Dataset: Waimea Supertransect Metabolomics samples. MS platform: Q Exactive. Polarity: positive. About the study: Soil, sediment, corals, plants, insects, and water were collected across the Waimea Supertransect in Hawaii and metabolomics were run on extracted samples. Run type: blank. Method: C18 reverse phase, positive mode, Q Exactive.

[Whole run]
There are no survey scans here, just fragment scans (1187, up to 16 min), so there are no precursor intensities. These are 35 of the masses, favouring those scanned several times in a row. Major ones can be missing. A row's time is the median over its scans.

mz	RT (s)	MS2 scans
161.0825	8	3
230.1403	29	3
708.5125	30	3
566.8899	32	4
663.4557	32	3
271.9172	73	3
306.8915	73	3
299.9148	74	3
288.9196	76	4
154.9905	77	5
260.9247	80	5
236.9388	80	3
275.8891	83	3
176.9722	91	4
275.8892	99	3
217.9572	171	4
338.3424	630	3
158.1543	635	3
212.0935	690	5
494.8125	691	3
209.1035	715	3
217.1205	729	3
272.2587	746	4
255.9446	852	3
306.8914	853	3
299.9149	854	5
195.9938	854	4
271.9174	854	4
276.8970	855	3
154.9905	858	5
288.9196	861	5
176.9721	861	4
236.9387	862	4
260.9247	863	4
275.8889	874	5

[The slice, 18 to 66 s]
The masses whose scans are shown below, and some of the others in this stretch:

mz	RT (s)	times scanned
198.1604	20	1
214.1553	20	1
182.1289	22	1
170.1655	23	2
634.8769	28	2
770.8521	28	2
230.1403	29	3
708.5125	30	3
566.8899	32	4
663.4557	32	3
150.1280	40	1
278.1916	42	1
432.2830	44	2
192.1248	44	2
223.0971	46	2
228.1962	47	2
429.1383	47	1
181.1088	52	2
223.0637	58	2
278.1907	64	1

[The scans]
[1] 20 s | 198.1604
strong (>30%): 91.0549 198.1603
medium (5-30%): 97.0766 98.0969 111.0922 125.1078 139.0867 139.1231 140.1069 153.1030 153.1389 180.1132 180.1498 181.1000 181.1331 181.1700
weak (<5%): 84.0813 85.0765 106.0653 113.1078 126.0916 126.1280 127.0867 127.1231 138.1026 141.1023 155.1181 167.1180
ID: Best ion formula, uncertain: C10H20N3O+.
Peak assignments: 85.0765: C4H9N2+ (loss of C6H11NO); 91.0549: C7H7+; 97.0766: C5H9N2+ (loss of C5H11NO); 98.0969: C6H12N+ (loss of C4H8N2O); 111.0922: C6H11N2+ (loss of C4H9NO); 113.1078: C6H13N2+ (loss of C4H7NO); 125.1078: C7H13N2+ (loss of C3H7NO); 126.0916: C7H12NO+ (loss of C3H8N2); 126.1280: C8H16N+ (loss of C2H4N2O); 127.1231: C7H15N2+ (loss of C3H5NO); 138.1026: C7H12N3+ (loss of C3H8O); 139.0867: C7H11N2O+ (loss of C3H9N); 139.1231: C8H15N2+ (loss of C2H5NO); 140.1069: C8H14NO+ (loss of C2H6N2); 141.1023: C7H13N2O+ (loss of C3H7N); 153.1030: C8H13N2O+ (loss of C2H7N); 153.1389: C9H17N2+ (loss of CH3NO); 167.1180: C9H15N2O+ (loss of CH5N); 180.1498: C10H18N3+ (loss of H2O); 198.1603: C10H20N3O+ precursor

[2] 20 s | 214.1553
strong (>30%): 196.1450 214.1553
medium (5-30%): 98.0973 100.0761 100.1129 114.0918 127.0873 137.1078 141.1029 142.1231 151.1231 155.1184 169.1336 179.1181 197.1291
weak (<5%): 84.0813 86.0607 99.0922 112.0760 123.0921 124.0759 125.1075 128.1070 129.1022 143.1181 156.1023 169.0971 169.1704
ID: Ion formula C10H20N3O2+; adduct and structure open.
Peak assignments: 84.0813: C5H10N+ (loss of C5H10N2O2); 86.0607: C4H8NO+ (loss of C6H12N2O); 98.0973: C6H12N+ (loss of C4H8N2O2); 99.0922: C5H11N2+ (loss of C5H9NO2); 100.0761: C5H10NO+ (loss of C5H10N2O); 100.1129: C6H14N+ (loss of C4H6N2O2); 112.0760: C6H10NO+ (loss of C4H10N2O); 114.0918: C6H12NO+ (loss of C4H8N2O); 123.0921: C7H11N2+ (loss of C3H9NO2); 124.0759: C7H10NO+ (loss of C3H10N2O); 125.1075: C7H13N2+ (loss of C3H7NO2); 127.0873: C6H11N2O+ (loss of C4H9NO); 128.1070: C7H14NO+ (loss of C3H6N2O); 129.1022: C6H13N2O+ (loss of C4H7NO); 137.1078: C8H13N2+ (loss of C2H7NO2); 141.1029: C7H13N2O+ (loss of C3H7NO); 142.1231: C8H16NO+ (loss of C2H4N2O); 143.1181: C7H15N2O+ (loss of C3H5NO); 151.1231: C9H15N2+ (loss of CH5NO2); 155.1184: C8H15N2O+ (loss of C2H5NO); 156.1023: C8H14NO2+ (loss of C2H6N2); 169.0971: C8H13N2O2+ (loss of C2H7N); 169.1336: C9H17N2O+ (loss of CH3NO); 179.1181: C10H15N2O+ (loss of H2O + NH3); 196.1450: C10H18N3O+ (loss of H2O); 197.1291: C10H17N2O2+ (loss of NH3); 214.1553: C10H20N3O2+ precursor

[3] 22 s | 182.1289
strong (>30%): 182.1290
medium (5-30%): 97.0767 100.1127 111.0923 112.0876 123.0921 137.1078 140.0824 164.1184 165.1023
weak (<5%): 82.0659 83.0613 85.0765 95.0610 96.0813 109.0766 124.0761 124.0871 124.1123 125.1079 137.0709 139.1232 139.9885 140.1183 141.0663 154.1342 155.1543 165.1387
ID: Ion formula C9H16N3O+; adduct and structure open.
Peak assignments: 82.0659: C5H8N+ (loss of C4H8N2O); 83.0613: C4H7N2+ (loss of C5H9NO); 85.0765: C4H9N2+ (loss of C5H7NO); 95.0610: C5H7N2+ (loss of C4H9NO); 96.0813: C6H10N+ (loss of C3H6N2O); 97.0767: C5H9N2+ (loss of C4H7NO); 100.1127: C6H14N+ (loss of C3H2N2O); 109.0766: C6H9N2+ (loss of C3H7NO); 111.0923: C6H11N2+ (loss of C3H5NO); 112.0876: C5H10N3+ (loss of C4H6O); 123.0921: C7H11N2+ (loss of C2H5NO); 124.0761: C7H10NO+ (loss of C2H6N2); 124.0871: C6H10N3+ (loss of C3H6O); 124.1123: C8H14N+ (loss of CH2N2O); 125.1079: C7H13N2+ (loss of C2H3NO); 137.0709: C7H9N2O+ (loss of C2H7N); 137.1078: C8H13N2+ (loss of CH3NO); 139.1232: C8H15N2+ (loss of HNCO); 140.0824: C6H10N3O+ (loss of C3H6); 140.1183: C7H14N3+ (loss of C2H2O); 154.1342: C8H16N3+ (loss of CO); 164.1184: C9H14N3+ (loss of H2O); 165.1023: C9H13N2O+ (loss of NH3); 182.1290: C9H16N3O+ precursor

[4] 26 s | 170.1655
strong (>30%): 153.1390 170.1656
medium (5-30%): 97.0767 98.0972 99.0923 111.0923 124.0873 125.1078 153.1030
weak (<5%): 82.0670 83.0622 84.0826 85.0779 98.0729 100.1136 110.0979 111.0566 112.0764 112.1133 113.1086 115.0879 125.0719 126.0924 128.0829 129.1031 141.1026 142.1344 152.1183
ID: Ion formula C9H20N3+; adduct and structure open.
Peak assignments: 97.0767: C5H9N2+ (loss of C4H11N); 98.0972: C6H12N+ (loss of C3H8N2); 99.0923: C5H11N2+ (loss of C4H9N); 111.0923: C6H11N2+ (loss of C3H9N); 125.1078: C7H13N2+ (loss of C2H7N); 142.1344: C7H16N3+ (loss of C2H4); 153.1390: C9H17N2+ (loss of NH3); 170.1656: C9H20N3+ precursor

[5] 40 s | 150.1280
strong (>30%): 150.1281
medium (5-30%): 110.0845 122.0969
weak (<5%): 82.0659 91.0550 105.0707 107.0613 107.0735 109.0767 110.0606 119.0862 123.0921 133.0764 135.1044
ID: Ion formula C10H16N+; adduct and structure open.
Peak assignments: 82.0659: C5H8N+ (loss of C5H8); 91.0550: C7H7+ (loss of C3H9N); 105.0707: C8H9+ (loss of C2H7N); 107.0735: C7H9N+•; 119.0862: C9H11+ (loss of CH5N); 122.0969: C8H12N+ (loss of C2H4); 150.1281: C10H16N+ precursor

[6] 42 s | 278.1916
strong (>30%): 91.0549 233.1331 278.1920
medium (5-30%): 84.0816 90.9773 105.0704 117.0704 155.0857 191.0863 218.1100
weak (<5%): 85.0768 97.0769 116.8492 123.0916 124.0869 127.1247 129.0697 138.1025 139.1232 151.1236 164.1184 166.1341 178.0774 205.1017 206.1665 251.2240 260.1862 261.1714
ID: Ion formula C20H24N+; adduct and structure open. Class: Dibenzocycloheptenes.
Peak assignments: 84.0816: C5H10N+ (loss of C15H14); 91.0549: C7H7+ (loss of C13H17N); 105.0704: C8H9+ (loss of C12H15N); 117.0704: C9H9+ (loss of C11H15N); 129.0697: C10H9+ (loss of C10H15N); 155.0857: C12H11+ (loss of C8H13N); 191.0863: C15H11+ (loss of C5H13N); 205.1017: C16H13+ (loss of C4H11N); 218.1100: C17H14+•; 233.1331: C18H17+ (loss of C2H7N); 278.1920: C20H24N+ precursor

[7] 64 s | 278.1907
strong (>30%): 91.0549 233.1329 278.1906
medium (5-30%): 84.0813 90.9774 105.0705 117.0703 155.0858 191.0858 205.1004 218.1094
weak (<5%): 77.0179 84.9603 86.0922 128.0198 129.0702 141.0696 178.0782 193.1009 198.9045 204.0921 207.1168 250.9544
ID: Ion formula C20H24N+; adduct and structure open. Class: Dibenzocycloheptenes.
Peak assignments: 84.0813: C5H10N+ (loss of C15H14); 91.0549: C7H7+ (loss of C13H17N); 105.0705: C8H9+ (loss of C12H15N); 117.0703: C9H9+ (loss of C11H15N); 129.0702: C10H9+ (loss of C10H15N); 155.0858: C12H11+ (loss of C8H13N); 191.0858: C15H11+ (loss of C5H13N); 218.1094: C17H14+•; 233.1329: C18H17+ (loss of C2H7N); 278.1906: C20H24N+ precursor

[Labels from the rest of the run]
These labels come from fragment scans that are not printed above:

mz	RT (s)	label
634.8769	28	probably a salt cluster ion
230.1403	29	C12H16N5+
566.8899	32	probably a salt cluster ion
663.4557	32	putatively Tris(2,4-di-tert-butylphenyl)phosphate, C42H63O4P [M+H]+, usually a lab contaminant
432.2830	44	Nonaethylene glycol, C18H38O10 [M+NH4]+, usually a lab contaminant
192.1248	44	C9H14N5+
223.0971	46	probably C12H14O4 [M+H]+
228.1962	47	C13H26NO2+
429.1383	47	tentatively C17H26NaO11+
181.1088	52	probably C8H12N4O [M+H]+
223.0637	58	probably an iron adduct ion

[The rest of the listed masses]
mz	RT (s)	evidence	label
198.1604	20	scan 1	tentatively C10H20N3O+
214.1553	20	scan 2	C10H20N3O2+
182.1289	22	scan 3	C9H16N3O+
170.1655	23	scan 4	C9H20N3+
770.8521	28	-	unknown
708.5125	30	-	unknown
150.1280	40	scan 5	C10H16N+
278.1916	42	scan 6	C20H24N+
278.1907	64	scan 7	C20H24N+